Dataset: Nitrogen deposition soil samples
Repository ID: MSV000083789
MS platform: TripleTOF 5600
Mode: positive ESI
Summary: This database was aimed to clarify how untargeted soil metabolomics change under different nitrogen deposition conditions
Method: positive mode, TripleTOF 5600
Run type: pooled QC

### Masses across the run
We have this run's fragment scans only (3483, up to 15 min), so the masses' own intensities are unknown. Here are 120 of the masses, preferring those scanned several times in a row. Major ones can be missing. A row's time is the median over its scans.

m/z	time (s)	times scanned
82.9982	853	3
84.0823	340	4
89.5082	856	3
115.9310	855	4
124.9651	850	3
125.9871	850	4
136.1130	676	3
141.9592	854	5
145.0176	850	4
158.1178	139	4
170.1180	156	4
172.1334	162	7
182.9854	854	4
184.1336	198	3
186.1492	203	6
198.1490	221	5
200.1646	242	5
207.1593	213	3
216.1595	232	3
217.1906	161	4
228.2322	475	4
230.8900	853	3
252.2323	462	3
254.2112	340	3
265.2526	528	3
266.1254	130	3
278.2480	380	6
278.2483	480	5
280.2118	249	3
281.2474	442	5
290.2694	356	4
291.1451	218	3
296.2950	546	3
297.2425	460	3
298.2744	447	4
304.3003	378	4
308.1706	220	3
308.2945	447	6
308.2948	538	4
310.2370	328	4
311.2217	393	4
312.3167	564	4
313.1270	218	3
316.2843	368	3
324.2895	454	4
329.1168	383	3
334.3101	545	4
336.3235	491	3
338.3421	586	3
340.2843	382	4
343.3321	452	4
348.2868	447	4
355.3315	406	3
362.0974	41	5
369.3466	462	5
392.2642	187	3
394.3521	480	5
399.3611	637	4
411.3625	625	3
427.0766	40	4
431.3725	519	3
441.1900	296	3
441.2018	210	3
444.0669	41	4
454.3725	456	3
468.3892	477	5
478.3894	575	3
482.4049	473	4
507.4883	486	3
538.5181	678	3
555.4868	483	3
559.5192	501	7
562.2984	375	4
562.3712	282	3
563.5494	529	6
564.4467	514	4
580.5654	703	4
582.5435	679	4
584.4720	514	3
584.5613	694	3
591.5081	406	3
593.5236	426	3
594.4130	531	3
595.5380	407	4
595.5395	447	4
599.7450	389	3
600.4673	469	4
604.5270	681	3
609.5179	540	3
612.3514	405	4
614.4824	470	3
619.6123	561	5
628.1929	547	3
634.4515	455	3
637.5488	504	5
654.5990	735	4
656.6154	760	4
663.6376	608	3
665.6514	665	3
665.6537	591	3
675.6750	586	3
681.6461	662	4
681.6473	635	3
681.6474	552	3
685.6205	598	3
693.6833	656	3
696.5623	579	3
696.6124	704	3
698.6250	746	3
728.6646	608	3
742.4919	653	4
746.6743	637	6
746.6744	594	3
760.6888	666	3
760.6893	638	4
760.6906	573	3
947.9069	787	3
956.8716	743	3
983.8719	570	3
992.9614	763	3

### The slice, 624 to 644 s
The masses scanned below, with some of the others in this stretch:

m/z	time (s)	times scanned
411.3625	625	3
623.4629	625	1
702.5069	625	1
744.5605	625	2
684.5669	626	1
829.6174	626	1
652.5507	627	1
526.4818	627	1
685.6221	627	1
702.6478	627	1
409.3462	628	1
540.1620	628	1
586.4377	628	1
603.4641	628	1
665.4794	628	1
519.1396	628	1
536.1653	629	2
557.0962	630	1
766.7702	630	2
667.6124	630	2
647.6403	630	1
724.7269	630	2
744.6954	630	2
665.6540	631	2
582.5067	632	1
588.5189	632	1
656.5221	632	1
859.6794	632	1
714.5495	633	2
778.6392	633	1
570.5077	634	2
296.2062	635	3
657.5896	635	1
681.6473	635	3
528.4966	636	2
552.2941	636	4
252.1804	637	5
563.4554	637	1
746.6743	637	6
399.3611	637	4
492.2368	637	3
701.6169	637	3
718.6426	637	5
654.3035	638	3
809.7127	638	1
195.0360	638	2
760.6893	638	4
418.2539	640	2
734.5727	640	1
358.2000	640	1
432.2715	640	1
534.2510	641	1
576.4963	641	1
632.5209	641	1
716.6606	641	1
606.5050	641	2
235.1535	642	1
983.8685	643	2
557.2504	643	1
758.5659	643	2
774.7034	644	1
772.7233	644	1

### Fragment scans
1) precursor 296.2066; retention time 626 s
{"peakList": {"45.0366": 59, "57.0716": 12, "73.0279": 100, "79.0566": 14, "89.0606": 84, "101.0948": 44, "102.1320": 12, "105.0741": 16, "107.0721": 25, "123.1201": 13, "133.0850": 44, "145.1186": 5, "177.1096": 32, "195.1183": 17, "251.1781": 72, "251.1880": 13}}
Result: Ion C13H30NO6+, likely [M+NH4]+ of C13H26O6; structure open. Estimated probability 0.88.
Annotated peaks: m/z 57.0716 C4H9+; m/z 73.0279 C3H5O2+; m/z 89.0606 C4H9O2+; m/z 101.0948 C6H13O+ loss of C7H17NO5; m/z 107.0721 C4H11O3+ loss of C9H19NO3; m/z 133.0850 C6H13O3+ loss of C7H17NO3; m/z 251.1880 C12H27O5+ loss of CH3NO
Structure candidates for C13H26O6 [M+NH4]+, most likely first: CCCCOCCOCCOCCOCCOC=O (in silico) (0.22); not listed (0.78)

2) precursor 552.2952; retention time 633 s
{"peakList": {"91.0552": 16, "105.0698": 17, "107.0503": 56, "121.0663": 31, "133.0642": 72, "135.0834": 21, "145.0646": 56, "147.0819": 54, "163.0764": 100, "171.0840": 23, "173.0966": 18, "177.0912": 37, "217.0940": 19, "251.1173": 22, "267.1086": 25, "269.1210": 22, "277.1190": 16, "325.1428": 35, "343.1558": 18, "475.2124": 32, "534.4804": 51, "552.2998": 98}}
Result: Best ion formula, uncertain: C32H42NO7+. Estimated probability 0.80.
Annotated peaks: m/z 91.0552 C7H7+; m/z 105.0698 C8H9+; m/z 107.0503 C7H7O+; m/z 121.0663 C8H9O+; m/z 133.0642 C9H9O+; m/z 145.0646 C10H9O+; m/z 147.0819 C10H11O+; m/z 163.0764 C10H11O2+; m/z 173.0966 C12H13O+; m/z 177.0912 C11H13O2+; m/z 325.1428 C20H21O4+; m/z 343.1558 C20H23O5+; m/z 475.2124 C29H31O6+; m/z 552.2998 precursor

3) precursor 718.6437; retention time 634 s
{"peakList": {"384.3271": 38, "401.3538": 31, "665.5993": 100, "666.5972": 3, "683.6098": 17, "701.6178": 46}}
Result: Ion C44H84N3O4+, likely [M+NH4]+ of C44H80N2O4; structure open. Estimated probability 0.72.
Annotated peaks: m/z 401.3538 C26H45N2O+; m/z 665.5993 C44H77N2O2+ loss of 2 H2O + NH3; m/z 683.6098 C44H79N2O3+ loss of H2O + NH3; m/z 701.6178 C44H81N2O4+ loss of NH3

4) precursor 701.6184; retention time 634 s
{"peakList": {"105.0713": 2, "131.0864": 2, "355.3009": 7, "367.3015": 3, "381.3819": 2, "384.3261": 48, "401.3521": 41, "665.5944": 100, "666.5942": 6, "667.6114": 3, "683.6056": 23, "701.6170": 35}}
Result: Tentatively CCCCCCC(O)CCCCCCCCCCC(=O)NCc1cccc(CNC(=O)CCCCCCCCCCC(O)CCCCCC)c1 or a related isomer (C44H80N2O4, [M+H]+). Estimated probability 0.55. Class: Fatty Acyls.
Annotated peaks: m/z 355.3009 C25H39O+; m/z 384.3261 C26H42NO+; m/z 401.3521 C26H45N2O+; m/z 665.5944 C44H77N2O2+ loss of 2 H2O; m/z 683.6056 C44H79N2O3+ loss of H2O; m/z 701.6170 precursor

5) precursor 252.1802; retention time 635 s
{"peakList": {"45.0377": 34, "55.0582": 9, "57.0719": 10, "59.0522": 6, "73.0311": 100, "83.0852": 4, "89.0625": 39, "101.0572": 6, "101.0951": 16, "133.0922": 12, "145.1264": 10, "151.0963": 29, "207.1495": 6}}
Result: Composition C11H26NO5+; not identified further. Another ion of the same compound would help confirm this. Some main peaks are unassigned, so the spectrum may be mixed.

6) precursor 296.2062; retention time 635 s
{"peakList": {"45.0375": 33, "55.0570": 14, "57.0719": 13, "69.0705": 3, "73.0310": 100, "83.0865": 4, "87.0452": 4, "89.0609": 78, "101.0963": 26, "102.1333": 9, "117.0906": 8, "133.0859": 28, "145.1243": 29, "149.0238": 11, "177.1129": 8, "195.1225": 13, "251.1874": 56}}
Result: Ion C13H30NO6+, likely [M+NH4]+ of C13H26O6; structure open. Estimated probability 0.92.
Annotated peaks: m/z 57.0719 C4H9+; m/z 89.0609 C4H9O2+; m/z 101.0963 C6H13O+ loss of C7H17NO5; m/z 117.0906 C6H13O2+ loss of C7H17NO4; m/z 133.0859 C6H13O3+ loss of C7H17NO3; m/z 145.1243 C8H17O2+ loss of C5H13NO4; m/z 177.1129 C8H17O4+ loss of C5H13NO2; m/z 195.1225 C8H19O5+ loss of C5H11NO; m/z 251.1874 C12H27O5+ loss of CH3NO
Structure candidates for C13H26O6 [M+NH4]+, most likely first: CCCCOCCOCCOCCOCCOC=O (in silico) (0.22); not listed (0.78)

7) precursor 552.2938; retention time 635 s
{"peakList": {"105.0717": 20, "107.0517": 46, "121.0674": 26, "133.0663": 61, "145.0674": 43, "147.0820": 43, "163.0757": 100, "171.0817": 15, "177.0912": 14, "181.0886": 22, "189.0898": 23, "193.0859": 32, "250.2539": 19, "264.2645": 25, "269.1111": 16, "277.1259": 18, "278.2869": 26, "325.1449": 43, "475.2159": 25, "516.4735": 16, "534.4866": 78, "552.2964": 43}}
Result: Best ion formula, uncertain: C32H42NO7+. Estimated probability 0.82.
Annotated peaks: m/z 105.0717 C8H9+; m/z 133.0663 C9H9O+; m/z 147.0820 C10H11O+; m/z 163.0757 C10H11O2+; m/z 171.0817 C12H11O+; m/z 177.0912 C11H13O2+; m/z 189.0898 C12H13O2+; m/z 193.0859 C11H13O3+; m/z 250.2539 C17H32N+; m/z 325.1449 C20H21O4+; m/z 475.2159 C29H31O6+; m/z 552.2964 precursor

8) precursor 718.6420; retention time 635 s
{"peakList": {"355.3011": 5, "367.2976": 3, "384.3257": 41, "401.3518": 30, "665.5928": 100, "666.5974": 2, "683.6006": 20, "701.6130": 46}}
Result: Ion C44H84N3O4+, likely [M+NH4]+ of C44H80N2O4; structure open. Estimated probability 0.72.
Annotated peaks: m/z 355.3011 C25H39O+; m/z 401.3518 C26H45N2O+; m/z 665.5928 C44H77N2O2+ loss of 2 H2O + NH3; m/z 701.6130 C44H81N2O4+ loss of NH3

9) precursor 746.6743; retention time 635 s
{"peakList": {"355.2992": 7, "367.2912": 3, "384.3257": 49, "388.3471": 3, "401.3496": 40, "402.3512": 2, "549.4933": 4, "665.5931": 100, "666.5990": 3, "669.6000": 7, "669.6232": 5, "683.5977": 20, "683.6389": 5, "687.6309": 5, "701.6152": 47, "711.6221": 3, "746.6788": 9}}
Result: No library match. Formula candidates: C47H88NO5+, score 0.11. Neutral losses: C2H7N to 701.6152.

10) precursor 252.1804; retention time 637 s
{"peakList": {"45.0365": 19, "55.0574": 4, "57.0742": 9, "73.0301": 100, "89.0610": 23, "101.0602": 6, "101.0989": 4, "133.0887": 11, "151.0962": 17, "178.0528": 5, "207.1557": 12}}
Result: Tentatively 2-[2-(2-butoxyethoxy)ethoxy]ethyl formate, CCCCOCCOCCOCCOC=O (C11H22O5, [M+NH4]+). Estimated probability 0.52. Class: Carboxylic acids and derivatives.
Annotated peaks: m/z 73.0301 C3H5O2+; m/z 89.0610 C4H9O2+ loss of C7H17NO3; m/z 101.0602 C5H9O2+; m/z 151.0962 C6H15O4+ loss of C5H11NO
Structure candidates for C11H22O5 [M+NH4]+, most likely first: 2-[2-(2-butoxyethoxy)ethoxy]ethyl formate, CCCCOCCOCCOCCOC=O (0.52); not listed (0.48)

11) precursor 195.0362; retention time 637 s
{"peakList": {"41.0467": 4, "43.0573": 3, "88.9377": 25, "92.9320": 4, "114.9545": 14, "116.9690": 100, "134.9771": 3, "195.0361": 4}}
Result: Reads as inorganic or metal-containing ion. Estimated probability 0.80.

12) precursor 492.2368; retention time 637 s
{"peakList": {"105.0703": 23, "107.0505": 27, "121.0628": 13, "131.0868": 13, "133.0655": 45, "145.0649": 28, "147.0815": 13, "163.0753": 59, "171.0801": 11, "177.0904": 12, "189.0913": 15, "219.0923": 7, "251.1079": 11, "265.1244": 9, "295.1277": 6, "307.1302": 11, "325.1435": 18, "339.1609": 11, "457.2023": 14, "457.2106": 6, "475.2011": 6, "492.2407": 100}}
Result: Ion C29H34NO6+, likely [M+NH4]+ of C29H30O6; structure open. Estimated probability 0.94.
Annotated peaks: m/z 105.0703 C8H9+; m/z 107.0505 C7H7O+; m/z 131.0868 C10H11+; m/z 133.0655 C9H9O+; m/z 145.0649 C10H9O+; m/z 147.0815 C10H11O+; m/z 163.0753 C10H11O2+; m/z 171.0801 C12H11O+; m/z 177.0904 C11H13O2+; m/z 189.0913 C12H13O2+; m/z 251.1079 C17H15O2+; m/z 265.1244 C18H17O2+; m/z 307.1302 C20H19O3+ loss of C9H15NO3; m/z 325.1435 C20H21O4+ loss of C9H13NO2; m/z 339.1609 C21H23O4+ loss of C8H11NO2; m/z 457.2023 C29H29O5+ loss of H2O + NH3; m/z 492.2407 precursor
Structure candidates for C29H30O6 [M+NH4]+, most likely first: c1ccc(OCC2CO2)c(Cc2cccc(Cc3ccccc3OCC3CO3)c2OCC2CO2)c1 (0.09); CC(c1ccc(OCC2CO2)cc1)(c1ccc(OCC2CO2)cc1)c1ccc(OCC2CO2)cc1 (0.06); c1cc(OCC2CO2)ccc1Cc1ccc(Cc2ccc(OCC3CO3)cc2)c(OCC2CO2)c1 (0.04); not listed (0.81)

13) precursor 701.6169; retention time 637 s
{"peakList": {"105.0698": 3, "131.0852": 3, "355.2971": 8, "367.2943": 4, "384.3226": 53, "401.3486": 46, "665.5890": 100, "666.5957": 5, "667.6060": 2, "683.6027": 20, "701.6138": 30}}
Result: Best ion formula, uncertain: C44H81N2O4+. Estimated probability 0.83.
Annotated peaks: m/z 683.6027 C44H79N2O3+ loss of H2O; m/z 701.6138 precursor

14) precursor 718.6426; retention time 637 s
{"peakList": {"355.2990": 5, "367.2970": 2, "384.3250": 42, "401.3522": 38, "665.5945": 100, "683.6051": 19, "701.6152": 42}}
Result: Ion C44H84N3O4+, likely [M+NH4]+ of C44H80N2O4; structure open. Estimated probability 0.72.
Annotated peaks: m/z 401.3522 C26H45N2O+; m/z 665.5945 C44H77N2O2+ loss of 2 H2O + NH3; m/z 683.6051 C44H79N2O3+ loss of H2O + NH3; m/z 701.6152 C44H81N2O4+ loss of NH3

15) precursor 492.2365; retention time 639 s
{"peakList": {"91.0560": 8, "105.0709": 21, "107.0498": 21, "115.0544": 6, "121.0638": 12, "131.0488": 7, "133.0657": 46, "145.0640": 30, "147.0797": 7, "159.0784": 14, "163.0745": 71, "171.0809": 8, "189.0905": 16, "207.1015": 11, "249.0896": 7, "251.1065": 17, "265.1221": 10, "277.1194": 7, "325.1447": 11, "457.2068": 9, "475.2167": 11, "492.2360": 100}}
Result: Ion C29H34NO6+, likely [M+NH4]+ of C29H30O6; structure open. Estimated probability 0.94.
Annotated peaks: m/z 91.0560 C7H7+; m/z 105.0709 C8H9+; m/z 107.0498 C7H7O+; m/z 115.0544 C9H7+; m/z 121.0638 C8H9O+; m/z 131.0488 C9H7O+; m/z 133.0657 C9H9O+; m/z 145.0640 C10H9O+; m/z 147.0797 C10H11O+; m/z 163.0745 C10H11O2+; m/z 171.0809 C12H11O+; m/z 189.0905 C12H13O2+; m/z 207.1015 C12H15O3+; m/z 249.0896 C17H13O2+; m/z 251.1065 C17H15O2+; m/z 265.1221 C18H17O2+; m/z 325.1447 C20H21O4+ loss of C9H13NO2; m/z 457.2068 C29H29O5+ loss of H2O + NH3; m/z 475.2167 C29H31O6+ loss of NH3; m/z 492.2360 precursor
Structure candidates for C29H30O6 [M+NH4]+, most likely first: c1ccc(OCC2CO2)c(Cc2cccc(Cc3ccccc3OCC3CO3)c2OCC2CO2)c1 (0.09); CC(c1ccc(OCC2CO2)cc1)(c1ccc(OCC2CO2)cc1)c1ccc(OCC2CO2)cc1 (0.06); c1cc(OCC2CO2)ccc1Cc1ccc(Cc2ccc(OCC3CO3)cc2)c(OCC2CO2)c1 (0.04); not listed (0.81)

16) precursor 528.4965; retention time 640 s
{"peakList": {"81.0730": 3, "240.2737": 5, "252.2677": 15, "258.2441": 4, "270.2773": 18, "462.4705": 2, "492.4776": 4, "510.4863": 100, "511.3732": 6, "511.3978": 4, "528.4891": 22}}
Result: A weak lead: Cer 32:0;O3, C32H65NO4, [M+H]+. Estimated probability 0.60.
Annotated peaks: m/z 252.2677 C17H34N+; m/z 258.2441 C15H32NO2+; m/z 270.2773 C17H36NO+; m/z 492.4776 C32H62NO2+ loss of 2 H2O; m/z 510.4863 C32H64NO3+ loss of H2O

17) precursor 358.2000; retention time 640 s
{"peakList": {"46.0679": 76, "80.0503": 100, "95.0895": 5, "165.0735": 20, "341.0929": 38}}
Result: Best ion formula, uncertain: C21H28NO4+.

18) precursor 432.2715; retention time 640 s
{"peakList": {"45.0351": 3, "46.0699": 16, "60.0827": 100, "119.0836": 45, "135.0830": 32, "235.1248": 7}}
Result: Best ion formula, uncertain: C25H38NO5+. Another ion of the same compound would help confirm this. Estimated probability 0.52.
Annotated peaks: m/z 60.0827 C3H10N+

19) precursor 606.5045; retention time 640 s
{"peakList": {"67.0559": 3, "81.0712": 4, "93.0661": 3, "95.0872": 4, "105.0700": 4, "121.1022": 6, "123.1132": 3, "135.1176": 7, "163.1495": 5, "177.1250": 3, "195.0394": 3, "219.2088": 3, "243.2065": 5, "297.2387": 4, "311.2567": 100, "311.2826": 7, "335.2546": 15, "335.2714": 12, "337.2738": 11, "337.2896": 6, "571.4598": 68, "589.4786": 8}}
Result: Best ion formula, uncertain: C37H68NO5+.
Annotated peaks: m/z 105.0700 C8H9+; m/z 121.1022 C9H13+; m/z 135.1176 C10H15+; m/z 163.1495 C12H19+; m/z 311.2567 C19H35O3+; m/z 337.2738 C21H37O3+; m/z 589.4786 C37H65O5+ loss of NH3

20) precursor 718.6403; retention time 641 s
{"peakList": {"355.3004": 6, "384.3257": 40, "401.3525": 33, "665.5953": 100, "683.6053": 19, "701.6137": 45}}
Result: Ion C44H84N3O4+, likely [M+NH4]+ of C44H80N2O4; structure open. Estimated probability 0.72.
Annotated peaks: m/z 401.3525 C26H45N2O+; m/z 665.5953 C44H77N2O2+ loss of 2 H2O + NH3; m/z 683.6053 C44H79N2O3+ loss of H2O + NH3; m/z 701.6137 C44H81N2O4+ loss of NH3

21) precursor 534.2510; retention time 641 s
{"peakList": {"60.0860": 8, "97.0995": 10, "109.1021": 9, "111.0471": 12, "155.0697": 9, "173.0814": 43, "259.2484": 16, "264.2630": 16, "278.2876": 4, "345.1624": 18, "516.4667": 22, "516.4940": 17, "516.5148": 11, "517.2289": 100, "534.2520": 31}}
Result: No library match. No confident formula. Neutral losses: NH3 to 517.2289. By mass alone: 109.1021 C8H13+.

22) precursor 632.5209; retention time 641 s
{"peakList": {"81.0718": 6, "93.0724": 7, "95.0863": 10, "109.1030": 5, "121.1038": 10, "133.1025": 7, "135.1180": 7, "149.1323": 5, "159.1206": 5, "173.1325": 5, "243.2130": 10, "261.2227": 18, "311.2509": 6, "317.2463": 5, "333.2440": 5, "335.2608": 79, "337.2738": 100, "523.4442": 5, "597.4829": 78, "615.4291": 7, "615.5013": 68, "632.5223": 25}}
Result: Ion C39H70NO5+, likely [M+NH4]+ of C39H66O5; structure open. Estimated probability 0.97. Class: Glycerolipids.
Annotated peaks: m/z 81.0718 C6H9+; m/z 95.0863 C7H11+; m/z 109.1030 C8H13+; m/z 133.1025 C10H13+; m/z 135.1180 C10H15+; m/z 149.1323 C11H17+; m/z 173.1325 C13H17+; m/z 243.2130 C18H27+; m/z 261.2227 C18H29O+; m/z 317.2463 C21H33O2+; m/z 333.2440 C21H33O3+; m/z 335.2608 C21H35O3+; m/z 337.2738 C21H37O3+; m/z 597.4829 C39H65O4+ loss of H2O + NH3; m/z 615.5013 C39H67O5+ loss of NH3; m/z 632.5223 precursor

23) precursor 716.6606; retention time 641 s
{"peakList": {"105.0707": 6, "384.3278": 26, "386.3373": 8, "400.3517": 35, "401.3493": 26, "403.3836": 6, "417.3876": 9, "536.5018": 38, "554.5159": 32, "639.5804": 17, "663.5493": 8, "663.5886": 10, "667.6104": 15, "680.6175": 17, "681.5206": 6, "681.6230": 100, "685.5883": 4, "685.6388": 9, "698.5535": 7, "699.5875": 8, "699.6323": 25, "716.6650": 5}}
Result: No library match. Formula candidates: C46H86NO4+, score 0.23. Neutral losses: NH3 to 699.6323, H2O + NH3 to 681.6230.

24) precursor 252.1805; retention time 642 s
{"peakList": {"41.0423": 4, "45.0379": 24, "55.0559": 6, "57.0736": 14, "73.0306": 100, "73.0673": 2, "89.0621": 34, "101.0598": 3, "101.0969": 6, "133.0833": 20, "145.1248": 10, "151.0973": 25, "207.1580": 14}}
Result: Composition C11H26NO5+; not identified further. Another ion of the same compound would help confirm this. Some main peaks are unassigned, so the spectrum may be mixed.

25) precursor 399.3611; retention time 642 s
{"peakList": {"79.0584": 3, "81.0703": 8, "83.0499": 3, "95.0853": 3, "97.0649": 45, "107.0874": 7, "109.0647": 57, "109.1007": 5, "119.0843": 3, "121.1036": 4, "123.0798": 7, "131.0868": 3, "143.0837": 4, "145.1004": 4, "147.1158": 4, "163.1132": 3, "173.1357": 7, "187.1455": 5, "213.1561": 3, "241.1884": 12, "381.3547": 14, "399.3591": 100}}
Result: Tentatively campest-4-en-3-one, CC(C)C(C)CCC(C)C1CCC2C3CCC4=CC(=O)CCC4(C)C3CCC12C (C28H46O, [M+H]+). Estimated probability 0.67. Class: Steroids and steroid derivatives.
Annotated peaks: m/z 81.0703 C6H9+; m/z 83.0499 C5H7O+; m/z 95.0853 C7H11+; m/z 97.0649 C6H9O+; m/z 107.0874 C8H11+; m/z 109.0647 C7H9O+; m/z 109.1007 C8H13+; m/z 119.0843 C9H11+; m/z 123.0798 C8H11O+; m/z 131.0868 C10H11+; m/z 145.1004 C11H13+; m/z 147.1158 C11H15+; m/z 163.1132 C11H15O+; m/z 381.3547 C28H45+ loss of H2O; m/z 399.3591 precursor
Structure candidates for C28H46O [M+H]+, most likely first: campest-4-en-3-one, CC(C)C(C)CCC(C)C1CCC2C3CCC4=CC(=O)CCC4(C)C3CCC12C (0.67); CCC(C)CCCC(C)C1CCC2C3CCC4=CC(=O)CCC4(C)C3CCC12C (0.03); not listed (0.30)

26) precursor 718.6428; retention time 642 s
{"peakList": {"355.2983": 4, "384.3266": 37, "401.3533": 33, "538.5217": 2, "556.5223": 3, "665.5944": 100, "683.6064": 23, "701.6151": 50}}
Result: Ion C44H84N3O4+, likely [M+NH4]+ of C44H80N2O4; structure open. Estimated probability 0.72.
Annotated peaks: m/z 401.3533 C26H45N2O+; m/z 665.5944 C44H77N2O2+ loss of 2 H2O + NH3; m/z 683.6064 C44H79N2O3+ loss of H2O + NH3; m/z 701.6151 C44H81N2O4+ loss of NH3

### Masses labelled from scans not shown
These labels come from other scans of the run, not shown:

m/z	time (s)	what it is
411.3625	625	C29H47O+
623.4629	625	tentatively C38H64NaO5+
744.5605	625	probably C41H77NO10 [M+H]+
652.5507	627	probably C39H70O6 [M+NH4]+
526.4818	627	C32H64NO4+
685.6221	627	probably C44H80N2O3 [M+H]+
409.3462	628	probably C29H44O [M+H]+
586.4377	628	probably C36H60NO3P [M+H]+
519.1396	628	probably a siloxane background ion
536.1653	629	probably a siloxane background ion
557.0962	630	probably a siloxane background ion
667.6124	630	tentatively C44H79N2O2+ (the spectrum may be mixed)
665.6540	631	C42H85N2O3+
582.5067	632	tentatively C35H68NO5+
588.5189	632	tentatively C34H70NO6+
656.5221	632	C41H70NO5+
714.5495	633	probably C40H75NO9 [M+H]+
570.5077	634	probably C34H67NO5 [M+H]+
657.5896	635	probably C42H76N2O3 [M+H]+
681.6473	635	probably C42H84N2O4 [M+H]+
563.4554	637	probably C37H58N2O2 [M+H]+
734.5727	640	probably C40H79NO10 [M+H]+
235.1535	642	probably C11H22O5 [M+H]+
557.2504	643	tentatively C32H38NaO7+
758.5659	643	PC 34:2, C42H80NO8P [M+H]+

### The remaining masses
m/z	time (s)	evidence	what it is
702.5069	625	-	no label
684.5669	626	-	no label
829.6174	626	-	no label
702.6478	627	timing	probably [M+NH4]+ of the molecule that gives 685.6221 (C44H80N2O3)
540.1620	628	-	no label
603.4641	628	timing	probably [M+NH4]+ of the molecule that gives 586.4377 (C36H60NO3P)
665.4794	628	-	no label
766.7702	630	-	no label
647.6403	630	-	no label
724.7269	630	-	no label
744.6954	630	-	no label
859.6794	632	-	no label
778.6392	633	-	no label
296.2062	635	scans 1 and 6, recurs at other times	probably C13H26O6 [M+NH4]+ (perhaps background, or a peak's tail)
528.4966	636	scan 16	tentatively Cer 32:0;O3, C32H65NO4 [M+H]+
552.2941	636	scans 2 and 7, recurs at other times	tentatively C32H42NO7+ (perhaps background, or a peak's tail)
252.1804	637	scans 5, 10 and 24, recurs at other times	tentatively 2-[2-(2-butoxyethoxy)ethoxy]ethyl formate, C11H22O5 [M+NH4]+, usually a lab contaminant (perhaps background, or a peak's tail)
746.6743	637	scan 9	no label
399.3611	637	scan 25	tentatively campest-4-en-3-one, C28H46O [M+H]+
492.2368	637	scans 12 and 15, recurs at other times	probably C29H30O6 [M+NH4]+ (perhaps background, or a peak's tail)
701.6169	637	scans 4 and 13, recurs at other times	tentatively CCCCCCC(O)CCCCCCCCCCC(=O)NCc1cccc(CNC(=O)CCCCCCCCCCC(O)CCCCCC)c1 or an isomer, C44H80N2O4 [M+H]+, usually a lab contaminant (perhaps background, or a peak's tail)
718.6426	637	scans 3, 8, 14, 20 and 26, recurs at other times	probably C44H80N2O4 [M+NH4]+ (perhaps background, or a peak's tail)
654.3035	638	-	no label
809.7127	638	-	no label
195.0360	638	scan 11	probably an inorganic or metal-containing ion
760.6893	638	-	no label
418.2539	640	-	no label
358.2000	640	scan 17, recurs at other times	tentatively C21H28NO4+ (perhaps background, or a peak's tail)
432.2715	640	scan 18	tentatively C25H38NO5+
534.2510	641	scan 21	no label
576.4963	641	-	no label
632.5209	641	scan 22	probably C39H66O5 [M+NH4]+
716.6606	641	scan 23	no label
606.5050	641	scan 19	tentatively C37H68NO5+
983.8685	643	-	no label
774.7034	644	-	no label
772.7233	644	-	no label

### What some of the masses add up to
- At 627 s, 2 masses probably come from one molecule, C44H80N2O3: 685.6221 [M+H]+ and 702.6478 [M+NH4]+.
- At 628 s, 2 masses probably come from one molecule, C36H60NO3P: 586.4377 [M+H]+ and 603.4641 [M+NH4]+.